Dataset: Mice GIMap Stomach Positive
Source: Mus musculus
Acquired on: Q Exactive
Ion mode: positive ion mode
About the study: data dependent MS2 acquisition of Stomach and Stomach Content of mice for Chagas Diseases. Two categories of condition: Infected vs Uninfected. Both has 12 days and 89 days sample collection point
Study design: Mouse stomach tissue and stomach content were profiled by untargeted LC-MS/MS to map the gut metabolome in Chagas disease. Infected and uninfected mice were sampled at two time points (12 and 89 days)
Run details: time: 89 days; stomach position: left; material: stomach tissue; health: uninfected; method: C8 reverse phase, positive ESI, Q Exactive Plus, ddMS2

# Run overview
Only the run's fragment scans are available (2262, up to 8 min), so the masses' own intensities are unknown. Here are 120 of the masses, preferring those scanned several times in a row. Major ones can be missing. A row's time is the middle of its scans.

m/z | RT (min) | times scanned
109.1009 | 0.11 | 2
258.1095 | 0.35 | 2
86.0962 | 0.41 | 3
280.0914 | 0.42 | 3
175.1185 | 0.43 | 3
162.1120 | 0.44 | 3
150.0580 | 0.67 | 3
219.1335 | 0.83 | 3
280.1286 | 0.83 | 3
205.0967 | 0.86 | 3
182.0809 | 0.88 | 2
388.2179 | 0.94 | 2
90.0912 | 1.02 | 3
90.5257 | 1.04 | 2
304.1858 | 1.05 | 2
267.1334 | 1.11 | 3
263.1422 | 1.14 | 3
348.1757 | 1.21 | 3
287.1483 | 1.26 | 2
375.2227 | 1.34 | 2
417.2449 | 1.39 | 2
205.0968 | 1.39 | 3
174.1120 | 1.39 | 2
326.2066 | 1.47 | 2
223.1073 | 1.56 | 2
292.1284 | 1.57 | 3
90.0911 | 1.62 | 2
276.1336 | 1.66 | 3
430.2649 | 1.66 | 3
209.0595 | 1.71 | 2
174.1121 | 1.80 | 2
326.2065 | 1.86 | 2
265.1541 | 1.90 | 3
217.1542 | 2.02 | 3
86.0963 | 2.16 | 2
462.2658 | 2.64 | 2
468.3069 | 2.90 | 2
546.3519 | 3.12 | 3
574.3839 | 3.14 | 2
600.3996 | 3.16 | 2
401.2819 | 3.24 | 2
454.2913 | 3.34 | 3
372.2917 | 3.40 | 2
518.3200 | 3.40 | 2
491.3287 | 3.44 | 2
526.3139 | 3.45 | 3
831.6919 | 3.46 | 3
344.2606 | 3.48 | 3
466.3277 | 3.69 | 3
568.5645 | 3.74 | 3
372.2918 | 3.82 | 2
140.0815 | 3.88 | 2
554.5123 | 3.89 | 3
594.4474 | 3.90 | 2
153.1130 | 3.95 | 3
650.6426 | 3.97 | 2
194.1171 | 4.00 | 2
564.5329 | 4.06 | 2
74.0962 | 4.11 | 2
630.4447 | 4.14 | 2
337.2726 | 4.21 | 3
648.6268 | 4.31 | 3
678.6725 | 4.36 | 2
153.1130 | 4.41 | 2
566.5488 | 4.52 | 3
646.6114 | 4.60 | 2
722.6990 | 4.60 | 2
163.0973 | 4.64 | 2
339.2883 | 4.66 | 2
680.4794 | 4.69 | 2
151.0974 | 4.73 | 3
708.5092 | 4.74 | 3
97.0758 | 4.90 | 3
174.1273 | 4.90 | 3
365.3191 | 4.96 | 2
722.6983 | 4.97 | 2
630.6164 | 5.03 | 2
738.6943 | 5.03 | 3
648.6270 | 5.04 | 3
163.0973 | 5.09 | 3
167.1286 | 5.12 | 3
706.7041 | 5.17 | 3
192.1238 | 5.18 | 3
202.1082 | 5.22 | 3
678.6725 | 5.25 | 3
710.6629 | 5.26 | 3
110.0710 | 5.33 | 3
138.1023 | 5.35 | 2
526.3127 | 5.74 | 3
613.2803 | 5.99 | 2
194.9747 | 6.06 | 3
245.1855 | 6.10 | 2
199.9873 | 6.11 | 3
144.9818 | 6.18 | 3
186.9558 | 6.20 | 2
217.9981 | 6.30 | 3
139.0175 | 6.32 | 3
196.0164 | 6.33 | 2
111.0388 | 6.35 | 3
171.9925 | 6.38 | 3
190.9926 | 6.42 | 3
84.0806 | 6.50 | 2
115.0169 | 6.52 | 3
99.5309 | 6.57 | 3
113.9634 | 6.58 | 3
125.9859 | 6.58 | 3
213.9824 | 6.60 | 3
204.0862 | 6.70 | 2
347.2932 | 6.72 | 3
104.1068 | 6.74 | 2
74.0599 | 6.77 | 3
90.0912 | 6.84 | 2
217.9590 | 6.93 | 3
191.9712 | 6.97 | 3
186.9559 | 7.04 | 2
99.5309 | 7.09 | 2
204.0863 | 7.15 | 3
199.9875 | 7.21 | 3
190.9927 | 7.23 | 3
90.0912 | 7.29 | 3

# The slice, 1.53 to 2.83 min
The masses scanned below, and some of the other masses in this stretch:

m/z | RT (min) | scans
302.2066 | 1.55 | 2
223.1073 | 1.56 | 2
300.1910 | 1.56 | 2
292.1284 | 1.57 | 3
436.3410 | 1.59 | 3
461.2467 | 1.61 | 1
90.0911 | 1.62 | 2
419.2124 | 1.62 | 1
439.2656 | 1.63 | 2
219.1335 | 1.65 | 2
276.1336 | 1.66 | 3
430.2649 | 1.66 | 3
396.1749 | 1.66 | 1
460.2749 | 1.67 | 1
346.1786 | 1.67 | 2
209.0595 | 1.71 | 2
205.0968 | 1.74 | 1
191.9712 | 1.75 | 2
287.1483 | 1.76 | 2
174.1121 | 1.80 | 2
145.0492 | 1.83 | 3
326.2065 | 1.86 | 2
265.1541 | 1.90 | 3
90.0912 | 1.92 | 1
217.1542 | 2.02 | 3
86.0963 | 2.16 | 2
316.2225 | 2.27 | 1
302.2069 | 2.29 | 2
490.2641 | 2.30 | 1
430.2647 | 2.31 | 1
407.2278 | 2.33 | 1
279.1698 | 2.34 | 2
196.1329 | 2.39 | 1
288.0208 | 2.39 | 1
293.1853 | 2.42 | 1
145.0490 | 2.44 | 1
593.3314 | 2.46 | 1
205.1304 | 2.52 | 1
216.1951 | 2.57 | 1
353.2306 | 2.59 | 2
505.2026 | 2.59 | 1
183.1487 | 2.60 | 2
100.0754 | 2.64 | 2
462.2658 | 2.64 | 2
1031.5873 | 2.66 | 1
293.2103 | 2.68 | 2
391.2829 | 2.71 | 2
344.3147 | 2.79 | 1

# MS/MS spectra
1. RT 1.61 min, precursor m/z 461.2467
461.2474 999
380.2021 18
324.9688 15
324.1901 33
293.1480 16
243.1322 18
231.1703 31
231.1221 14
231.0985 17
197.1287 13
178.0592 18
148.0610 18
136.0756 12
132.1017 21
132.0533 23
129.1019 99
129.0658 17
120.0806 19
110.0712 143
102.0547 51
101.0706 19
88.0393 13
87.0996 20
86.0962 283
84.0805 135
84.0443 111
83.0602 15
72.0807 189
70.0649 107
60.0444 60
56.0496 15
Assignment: Ion C20H34N6NaO5+, likely [M+Na]+ of C20H34N6O5; structure open. Another ion of the same compound would help confirm this.
Fragment ions: m/z 461.2474 C20H34N6NaO5+ (precursor); m/z 293.1480 C15H21N2O4+; m/z 243.1322 C10H16N6Na+; m/z 231.1703 C11H23N2O3+; m/z 231.1221 C11H19O5+; m/z 136.0756 C8H10NO+; m/z 132.1017 C6H14NO2+; m/z 132.0533 C5H7N3Na+; m/z 129.1019 C6H13N2O+; m/z 129.0658 C5H9N2O2+; m/z 120.0806 C8H10N+; m/z 110.0712 C5H8N3+; m/z 102.0547 C4H8NO2+; m/z 101.0706 C4H9N2O+; m/z 88.0393 C3H6NO2+; m/z 86.0962 C5H12N+; m/z 84.0805 C5H10N+; m/z 84.0443 C4H6NO+; m/z 83.0602 C4H7N2+; m/z 72.0807 C4H10N+; m/z 70.0649 C4H8N+; m/z 60.0444 C2H6NO+; m/z 56.0496 C3H6N+

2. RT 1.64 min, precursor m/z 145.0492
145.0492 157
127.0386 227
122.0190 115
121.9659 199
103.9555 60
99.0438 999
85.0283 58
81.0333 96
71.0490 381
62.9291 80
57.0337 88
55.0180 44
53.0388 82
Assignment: Ion formula C6H9O4+; adduct and structure open.
Fragment ions: m/z 145.0492 C6H9O4+ (precursor); m/z 127.0386 C6H7O3+ (loss of H2O); m/z 99.0438 C5H7O2+ (loss of CH2O2); m/z 85.0283 C4H5O2+ (loss of C2H4O2); m/z 81.0333 C5H5O+ (loss of CH2O2 + H2O); m/z 71.0490 C4H7O+ (loss of C2H2O3); m/z 57.0337 C3H5O+ (loss of C3H4O3); m/z 55.0180 C3H3O+ (loss of C3H6O3); m/z 53.0388 C4H5+ (loss of C2H4O4)

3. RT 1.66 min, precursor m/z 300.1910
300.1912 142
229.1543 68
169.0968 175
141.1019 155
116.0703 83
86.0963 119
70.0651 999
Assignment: Ion C14H26N3O4+, likely [M+H]+ of C14H25N3O4; structure open. Class: Carboxylic acids and derivatives.
Structure candidates for C14H25N3O4 [M+H]+, most likely first: 21% Ala-Ile-Pro, CCC(C)C(NC(=O)C(C)N)C(=O)N1CCCC1C(=O)O; 7% Ala-Leu-Pro, CC(C)CC(NC(=O)C(C)N)C(=O)N1CCCC1C(=O)O; 72% something else
Fragment ions: m/z 300.1912 C14H26N3O4+ (precursor); m/z 229.1543 C11H21N2O3+ (loss of C3H5NO); m/z 169.0968 C8H13N2O2+; m/z 141.1019 C7H13N2O+; m/z 116.0703 C5H10NO2+; m/z 86.0963 C5H12N+; m/z 70.0651 C4H8N+

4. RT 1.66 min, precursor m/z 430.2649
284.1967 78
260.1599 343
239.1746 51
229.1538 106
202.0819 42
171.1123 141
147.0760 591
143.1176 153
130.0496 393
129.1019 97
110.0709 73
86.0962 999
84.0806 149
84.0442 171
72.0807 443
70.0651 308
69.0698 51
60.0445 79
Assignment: Ion C19H36N5O6+, likely [M+H]+ of C19H35N5O6; structure open.
Fragment ions: m/z 284.1967 C14H26N3O3+; m/z 260.1599 C11H22N3O4+; m/z 239.1746 C13H23N2O2+; m/z 229.1538 C11H21N2O3+; m/z 202.0819 C7H12N3O4+; m/z 171.1123 C8H15N2O2+; m/z 147.0760 C5H11N2O3+; m/z 143.1176 C7H15N2O+; m/z 130.0496 C5H8NO3+; m/z 129.1019 C6H13N2O+; m/z 110.0709 C5H8N3+; m/z 86.0962 C5H12N+; m/z 84.0806 C5H10N+; m/z 84.0442 C4H6NO+; m/z 72.0807 C4H10N+; m/z 70.0651 C4H8N+; m/z 69.0698 C5H9+; m/z 60.0445 C2H6NO+

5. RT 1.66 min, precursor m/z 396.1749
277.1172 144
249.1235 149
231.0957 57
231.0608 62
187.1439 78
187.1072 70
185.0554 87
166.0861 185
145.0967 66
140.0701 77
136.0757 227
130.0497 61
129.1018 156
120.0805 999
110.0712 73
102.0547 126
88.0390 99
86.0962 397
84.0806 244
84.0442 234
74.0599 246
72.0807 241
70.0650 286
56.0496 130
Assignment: Ion C18H26N3O7+, likely [M+H]+ of C18H25N3O7; structure open.
Fragment ions: m/z 277.1172 C14H17N2O4+; m/z 249.1235 C13H17N2O3+; m/z 231.0608 C8H11N2O6+; m/z 187.1439 C9H19N2O2+; m/z 187.1072 C8H15N2O3+; m/z 185.0554 C7H9N2O4+; m/z 166.0861 C9H12NO2+; m/z 145.0967 C6H13N2O2+; m/z 140.0701 C7H10NO2+; m/z 136.0757 C8H10NO+; m/z 130.0497 C5H8NO3+; m/z 129.1018 C6H13N2O+; m/z 120.0805 C8H10N+; m/z 110.0712 C5H8N3+; m/z 102.0547 C4H8NO2+; m/z 88.0390 C3H6NO2+; m/z 86.0962 C5H12N+; m/z 84.0806 C5H10N+; m/z 84.0442 C4H6NO+; m/z 74.0599 C3H8NO+; m/z 72.0807 C4H10N+; m/z 70.0650 C4H8N+; m/z 56.0496 C3H6N+

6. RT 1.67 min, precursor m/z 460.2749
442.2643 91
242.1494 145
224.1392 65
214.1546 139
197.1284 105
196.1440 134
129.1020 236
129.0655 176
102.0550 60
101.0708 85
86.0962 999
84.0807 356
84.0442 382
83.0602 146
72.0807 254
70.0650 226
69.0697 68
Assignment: Ion C20H38N5O7+, likely [M+H]+ of C20H37N5O7; structure open.
Fragment ions: m/z 442.2643 C20H36N5O6+ (loss of H2O); m/z 242.1494 C11H20N3O3+; m/z 224.1392 C11H18N3O2+; m/z 214.1546 C10H20N3O2+; m/z 197.1284 C10H17N2O2+; m/z 196.1440 C10H18N3O+; m/z 129.1020 C6H13N2O+; m/z 129.0655 C5H9N2O2+; m/z 102.0550 C4H8NO2+; m/z 101.0708 C4H9N2O+; m/z 86.0962 C5H12N+; m/z 84.0807 C5H10N+; m/z 84.0442 C4H6NO+; m/z 83.0602 C4H7N2+; m/z 72.0807 C4H10N+; m/z 70.0650 C4H8N+; m/z 69.0697 C5H9+

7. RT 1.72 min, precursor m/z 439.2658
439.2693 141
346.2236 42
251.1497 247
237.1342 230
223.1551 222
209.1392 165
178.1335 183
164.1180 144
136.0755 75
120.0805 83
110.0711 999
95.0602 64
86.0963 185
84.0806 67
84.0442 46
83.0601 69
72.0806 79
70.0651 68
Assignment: Comes out with scan 1, and together they fit one molecule, C20H34N6O5, as [M+Na]+ there and [M+H]+ here. That would make the ion C20H35N6O5+.
Fragment ions: m/z 439.2693 C20H35N6O5+ (precursor); m/z 346.2236 C18H28N5O2+ (loss of C2H7NO3); m/z 251.1497 C12H19N4O2+; m/z 237.1342 C11H17N4O2+; m/z 223.1551 C11H19N4O+; m/z 209.1392 C10H17N4O+; m/z 178.1335 C10H16N3+; m/z 164.1180 C9H14N3+; m/z 136.0755 C8H10NO+; m/z 120.0805 C8H10N+; m/z 110.0711 C5H8N3+; m/z 95.0602 C5H7N2+; m/z 86.0963 C5H12N+; m/z 84.0806 C5H10N+; m/z 84.0442 C4H6NO+; m/z 83.0601 C4H7N2+; m/z 72.0806 C4H10N+; m/z 70.0651 C4H8N+

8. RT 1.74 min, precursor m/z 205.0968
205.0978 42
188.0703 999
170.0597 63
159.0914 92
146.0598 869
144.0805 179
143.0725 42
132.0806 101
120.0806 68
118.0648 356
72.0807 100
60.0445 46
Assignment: Level 2: Tryptophan | C11H12N2O2 | [M+H]+ | NC(Cc1c[nH]c2ccccc12)C(=O)O. Belongs to Organoheterocyclic compounds / Indoles and derivatives.
Fragment ions: m/z 205.0978 C11H13N2O2+ (precursor); m/z 188.0703 C11H10NO2+ (loss of NH3); m/z 170.0597 C11H8NO+ (loss of H2O + NH3); m/z 159.0914 C10H11N2+ tryptophan immonium; m/z 146.0598 C9H8NO+ (loss of C2H5NO); m/z 144.0805 C10H10N+ (loss of CH3NO2); m/z 132.0806 C9H10N+ (loss of C2H3NO2); m/z 118.0648 C8H8N+ (loss of C3H5NO2)

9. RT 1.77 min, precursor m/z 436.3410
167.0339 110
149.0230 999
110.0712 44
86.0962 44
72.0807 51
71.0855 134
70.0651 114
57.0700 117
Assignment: Ion C26H46NO4+, likely [M+NH4]+ of C26H42O4; structure open. Class: Benzene and substituted derivatives.
Fragment ions: m/z 167.0339 C8H7O4+; m/z 149.0230 C8H5O3+; m/z 71.0855 C5H11+; m/z 57.0700 C4H9+

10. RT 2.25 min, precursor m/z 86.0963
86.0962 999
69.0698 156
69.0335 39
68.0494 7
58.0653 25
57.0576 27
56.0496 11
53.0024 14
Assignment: Ion formula C5H12N+; adduct and structure open. Possibly formed in the source.
Fragment ions: m/z 86.0962 C5H12N+ (precursor); m/z 69.0698 C5H9+ (loss of NH3); m/z 58.0653 C3H8N+ (loss of C2H4); m/z 56.0496 C3H6N+ (loss of C2H6)

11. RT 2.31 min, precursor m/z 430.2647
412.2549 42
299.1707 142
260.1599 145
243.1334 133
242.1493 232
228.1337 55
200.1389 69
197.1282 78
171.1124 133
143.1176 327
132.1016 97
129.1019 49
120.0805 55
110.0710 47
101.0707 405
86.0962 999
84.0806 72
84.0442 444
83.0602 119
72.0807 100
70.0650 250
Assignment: Ion C19H36N5O6+, likely [M+H]+ of C19H35N5O6; structure open.
Fragment ions: m/z 412.2549 C19H34N5O5+ (loss of H2O); m/z 299.1707 C13H23N4O4+; m/z 260.1599 C11H22N3O4+; m/z 243.1334 C11H19N2O4+; m/z 242.1493 C11H20N3O3+; m/z 228.1337 C10H18N3O3+; m/z 200.1389 C9H18N3O2+; m/z 197.1282 C10H17N2O2+; m/z 171.1124 C8H15N2O2+; m/z 143.1176 C7H15N2O+; m/z 132.1016 C6H14NO2+; m/z 129.1019 C6H13N2O+; m/z 120.0805 C8H10N+; m/z 110.0710 C5H8N3+; m/z 101.0707 C4H9N2O+; m/z 86.0962 C5H12N+; m/z 84.0806 C5H10N+; m/z 84.0442 C4H6NO+; m/z 83.0602 C4H7N2+; m/z 72.0807 C4H10N+; m/z 70.0650 C4H8N+

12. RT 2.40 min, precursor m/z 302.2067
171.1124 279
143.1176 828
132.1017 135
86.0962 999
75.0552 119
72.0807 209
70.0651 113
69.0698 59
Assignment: Ion C14H28N3O4+, likely [M+H]+ of C14H27N3O4; structure open.
Structure candidates for C14H27N3O4 [M+H]+, most likely first: 13% CC(C)CC(N)C(=O)NCC(=O)NC(CC(C)C)C(=O)O; 8% Leu-Gly-Ile, CCC(C)C(NC(=O)CNC(=O)C(N)CC(C)C)C(=O)O; 7% Ile-Gly-Leu, CCC(C)C(N)C(=O)NCC(=O)NC(CC(C)C)C(=O)O; 5% Ile-Gly-Ile, CCC(C)C(N)C(=O)NCC(=O)NC(C(=O)O)C(C)CC; 67% something else
Fragment ions: m/z 171.1124 C8H15N2O2+; m/z 143.1176 C7H15N2O+; m/z 132.1017 C6H14NO2+; m/z 86.0962 C5H12N+; m/z 75.0552 C2H7N2O+; m/z 72.0807 C4H10N+; m/z 70.0651 C4H8N+; m/z 69.0698 C5H9+

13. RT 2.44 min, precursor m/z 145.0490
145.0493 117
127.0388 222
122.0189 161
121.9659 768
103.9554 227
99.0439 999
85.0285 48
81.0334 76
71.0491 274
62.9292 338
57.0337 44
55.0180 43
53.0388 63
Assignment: Ion formula C6H9O4+; adduct and structure open.
Fragment ions: m/z 145.0493 C6H9O4+ (precursor); m/z 127.0388 C6H7O3+ (loss of H2O); m/z 99.0439 C5H7O2+ (loss of CH2O2); m/z 85.0285 C4H5O2+ (loss of C2H4O2); m/z 81.0334 C5H5O+ (loss of CH2O2 + H2O); m/z 71.0491 C4H7O+ (loss of C2H2O3); m/z 57.0337 C3H5O+ (loss of C3H4O3); m/z 55.0180 C3H3O+ (loss of C3H6O3); m/z 53.0388 C4H5+ (loss of C2H4O4)

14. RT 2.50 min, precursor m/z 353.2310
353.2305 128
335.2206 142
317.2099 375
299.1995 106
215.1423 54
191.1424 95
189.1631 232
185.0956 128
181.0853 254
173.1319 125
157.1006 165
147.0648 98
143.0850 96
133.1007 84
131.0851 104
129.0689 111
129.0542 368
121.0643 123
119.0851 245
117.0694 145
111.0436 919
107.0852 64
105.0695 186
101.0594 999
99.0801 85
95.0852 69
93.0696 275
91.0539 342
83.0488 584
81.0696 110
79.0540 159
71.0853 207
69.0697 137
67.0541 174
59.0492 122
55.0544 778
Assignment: Ion formula C20H33O5+; adduct and structure open.
Fragment ions: m/z 353.2305 C20H33O5+ (precursor); m/z 335.2206 C20H31O4+ (loss of H2O); m/z 317.2099 C20H29O3+ (loss of 2 H2O); m/z 299.1995 C20H27O2+ (loss of 3 H2O); m/z 191.1424 C13H19O+; m/z 189.1631 C14H21+; m/z 185.0956 C13H13O+; m/z 181.0853 C10H13O3+; m/z 173.1319 C13H17+; m/z 157.1006 C12H13+; m/z 147.0648 C6H11O4+; m/z 143.0850 C11H11+; m/z 133.1007 C10H13+; m/z 131.0851 C10H11+; m/z 129.0689 C10H9+; m/z 129.0542 C6H9O3+; m/z 121.0643 C8H9O+; m/z 119.0851 C9H11+; m/z 117.0694 C9H9+; m/z 111.0436 C6H7O2+; m/z 107.0852 C8H11+; m/z 105.0695 C8H9+; m/z 101.0594 C5H9O2+; m/z 99.0801 C6H11O+; m/z 95.0852 C7H11+; m/z 93.0696 C7H9+; m/z 91.0539 C7H7+; m/z 83.0488 C5H7O+; m/z 81.0696 C6H9+; m/z 79.0540 C6H7+; m/z 71.0853 C5H11+; m/z 69.0697 C5H9+; m/z 67.0541 C5H7+; m/z 59.0492 C3H7O+; m/z 55.0544 C4H7+

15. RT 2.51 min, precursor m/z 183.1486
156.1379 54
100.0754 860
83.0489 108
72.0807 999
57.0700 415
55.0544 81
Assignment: Ion formula C10H19N2O+; adduct and structure open.
Fragment ions: m/z 156.1379 C9H18NO+ (loss of HCN); m/z 100.0754 C5H10NO+ (loss of C5H9N); m/z 83.0489 C5H7O+; m/z 72.0807 C4H10N+; m/z 57.0700 C4H9+; m/z 55.0544 C4H7+

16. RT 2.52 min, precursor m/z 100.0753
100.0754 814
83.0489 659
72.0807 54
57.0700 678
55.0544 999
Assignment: Ion formula C5H10NO+; adduct and structure open.
Fragment ions: m/z 100.0754 C5H10NO+ (precursor); m/z 83.0489 C5H7O+ (loss of NH3); m/z 72.0807 C4H10N+ (loss of CO); m/z 57.0700 C4H9+ (loss of HNCO); m/z 55.0544 C4H7+ (loss of CH3NO)

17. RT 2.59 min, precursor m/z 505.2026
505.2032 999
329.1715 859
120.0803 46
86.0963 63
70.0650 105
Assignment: Mass differences fit C6H8O6 to 329.1715. Fragments with one fitting formula: 120.0803 C8H10N+, 86.0963 C5H12N+, 70.0650 C4H8N+. Formula: undetermined. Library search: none.

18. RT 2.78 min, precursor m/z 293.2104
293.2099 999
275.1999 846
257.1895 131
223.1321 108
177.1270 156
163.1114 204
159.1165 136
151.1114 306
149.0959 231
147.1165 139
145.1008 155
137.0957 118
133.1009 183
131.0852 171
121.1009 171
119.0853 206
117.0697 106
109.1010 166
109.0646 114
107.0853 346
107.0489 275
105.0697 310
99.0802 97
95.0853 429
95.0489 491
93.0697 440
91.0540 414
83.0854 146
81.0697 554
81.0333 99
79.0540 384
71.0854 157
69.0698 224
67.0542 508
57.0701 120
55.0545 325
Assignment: Ion formula C18H29O3+; adduct and structure open. Class: Fatty Acyls.
Fragment ions: m/z 293.2099 C18H29O3+ (precursor); m/z 275.1999 C18H27O2+ (loss of H2O); m/z 257.1895 C18H25O+ (loss of 2 H2O); m/z 223.1321 C13H19O3+ (loss of C5H10); m/z 177.1270 C12H17O+; m/z 163.1114 C11H15O+; m/z 159.1165 C12H15+; m/z 151.1114 C10H15O+; m/z 149.0959 C10H13O+; m/z 147.1165 C11H15+; m/z 145.1008 C11H13+; m/z 137.0957 C9H13O+; m/z 133.1009 C10H13+; m/z 131.0852 C10H11+; m/z 121.1009 C9H13+; m/z 119.0853 C9H11+; m/z 117.0697 C9H9+; m/z 109.1010 C8H13+; m/z 109.0646 C7H9O+; m/z 107.0853 C8H11+; m/z 107.0489 C7H7O+; m/z 105.0697 C8H9+; m/z 99.0802 C6H11O+; m/z 95.0853 C7H11+; m/z 95.0489 C6H7O+; m/z 93.0697 C7H9+; m/z 91.0540 C7H7+; m/z 83.0854 C6H11+; m/z 81.0697 C6H9+; m/z 81.0333 C5H5O+; m/z 79.0540 C6H7+; m/z 71.0854 C5H11+; m/z 69.0698 C5H9+; m/z 67.0542 C5H7+; m/z 57.0701 C4H9+; m/z 55.0545 C4H7+

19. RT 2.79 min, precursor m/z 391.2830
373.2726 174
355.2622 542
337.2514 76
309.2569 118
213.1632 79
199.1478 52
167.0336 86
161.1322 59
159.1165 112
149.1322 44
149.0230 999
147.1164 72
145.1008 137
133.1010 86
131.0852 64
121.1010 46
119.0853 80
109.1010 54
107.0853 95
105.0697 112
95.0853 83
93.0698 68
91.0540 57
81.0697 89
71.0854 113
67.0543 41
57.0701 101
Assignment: Ion formula C24H39O4+; adduct and structure open. Class: Steroids and steroid derivatives.
Fragment ions: m/z 373.2726 C24H37O3+ (loss of H2O); m/z 355.2622 C24H35O2+ (loss of 2 H2O); m/z 337.2514 C24H33O+ (loss of 3 H2O); m/z 309.2569 C23H33+; m/z 213.1632 C16H21+; m/z 199.1478 C15H19+; m/z 167.0336 C8H7O4+; m/z 161.1322 C12H17+; m/z 159.1165 C12H15+; m/z 149.1322 C11H17+; m/z 149.0230 C8H5O3+; m/z 147.1164 C11H15+; m/z 145.1008 C11H13+; m/z 133.1010 C10H13+; m/z 131.0852 C10H11+; m/z 121.1010 C9H13+; m/z 119.0853 C9H11+; m/z 109.1010 C8H13+; m/z 107.0853 C8H11+; m/z 105.0697 C8H9+; m/z 95.0853 C7H11+; m/z 93.0698 C7H9+; m/z 91.0540 C7H7+; m/z 81.0697 C6H9+; m/z 71.0854 C5H11+; m/z 67.0543 C5H7+; m/z 57.0701 C4H9+

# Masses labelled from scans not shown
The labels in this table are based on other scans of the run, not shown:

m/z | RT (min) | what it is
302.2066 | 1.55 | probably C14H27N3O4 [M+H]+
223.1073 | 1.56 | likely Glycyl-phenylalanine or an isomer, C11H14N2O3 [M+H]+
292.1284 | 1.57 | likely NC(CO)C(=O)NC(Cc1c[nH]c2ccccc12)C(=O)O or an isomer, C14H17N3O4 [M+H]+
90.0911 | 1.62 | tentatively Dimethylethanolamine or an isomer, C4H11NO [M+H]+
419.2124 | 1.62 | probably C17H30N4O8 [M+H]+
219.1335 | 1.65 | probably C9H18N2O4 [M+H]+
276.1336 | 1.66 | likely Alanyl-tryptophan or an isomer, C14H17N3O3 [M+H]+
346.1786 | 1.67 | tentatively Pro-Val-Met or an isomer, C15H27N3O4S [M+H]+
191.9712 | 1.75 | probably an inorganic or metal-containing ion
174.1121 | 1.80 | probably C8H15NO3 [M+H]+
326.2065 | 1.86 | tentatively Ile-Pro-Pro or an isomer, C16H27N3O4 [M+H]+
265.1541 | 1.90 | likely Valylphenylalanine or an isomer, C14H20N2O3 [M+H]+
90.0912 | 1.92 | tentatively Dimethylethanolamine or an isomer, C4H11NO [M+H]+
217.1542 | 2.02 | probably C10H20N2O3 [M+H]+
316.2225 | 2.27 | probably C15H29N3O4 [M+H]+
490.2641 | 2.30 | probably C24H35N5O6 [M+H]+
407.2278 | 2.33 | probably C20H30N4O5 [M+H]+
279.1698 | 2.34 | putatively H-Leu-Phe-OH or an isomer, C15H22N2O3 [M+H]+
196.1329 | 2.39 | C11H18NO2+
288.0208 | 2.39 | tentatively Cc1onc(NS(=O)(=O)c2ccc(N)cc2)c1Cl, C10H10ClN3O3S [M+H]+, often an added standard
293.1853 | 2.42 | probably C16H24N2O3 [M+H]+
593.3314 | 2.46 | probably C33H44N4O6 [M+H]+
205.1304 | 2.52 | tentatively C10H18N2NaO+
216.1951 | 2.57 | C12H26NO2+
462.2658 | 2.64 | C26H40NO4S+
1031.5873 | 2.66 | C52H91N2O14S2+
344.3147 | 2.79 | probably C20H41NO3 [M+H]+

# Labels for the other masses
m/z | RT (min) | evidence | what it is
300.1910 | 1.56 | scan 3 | probably C14H25N3O4 [M+H]+
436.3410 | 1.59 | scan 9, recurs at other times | probably C26H42O4 [M+NH4]+ (perhaps background, or a peak's tail)
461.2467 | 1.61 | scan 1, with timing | probably [M+Na]+ of the molecule that gives 439.2656 (C20H34N6O5)
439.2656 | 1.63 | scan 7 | probably C20H34N6O5 [M+H]+
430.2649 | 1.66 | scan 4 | probably C19H35N5O6 [M+H]+
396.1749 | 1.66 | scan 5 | probably C18H25N3O7 [M+H]+
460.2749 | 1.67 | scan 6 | probably C20H37N5O7 [M+H]+
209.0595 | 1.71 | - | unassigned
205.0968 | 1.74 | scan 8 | putatively Tryptophan, C11H12N2O2 [M+H]+
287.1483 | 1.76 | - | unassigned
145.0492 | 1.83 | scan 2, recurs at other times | C6H9O4+ (perhaps background, or a peak's tail)
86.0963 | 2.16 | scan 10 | C5H12N+
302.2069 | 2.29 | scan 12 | probably C14H27N3O4 [M+H]+
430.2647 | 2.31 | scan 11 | probably C19H35N5O6 [M+H]+
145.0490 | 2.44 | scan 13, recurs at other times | C6H9O4+ (perhaps background, or a peak's tail)
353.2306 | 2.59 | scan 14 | C20H33O5+
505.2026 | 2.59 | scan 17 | unassigned
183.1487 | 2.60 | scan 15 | C10H19N2O+
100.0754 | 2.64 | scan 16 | C5H10NO+
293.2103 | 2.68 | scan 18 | C18H29O3+
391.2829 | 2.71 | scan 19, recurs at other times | C24H39O4+ (perhaps background, or a peak's tail)

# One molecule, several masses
- At 1.63 min, 2 masses probably come from one molecule, C20H34N6O5: 439.2656 [M+H]+ and 461.2467 [M+Na]+.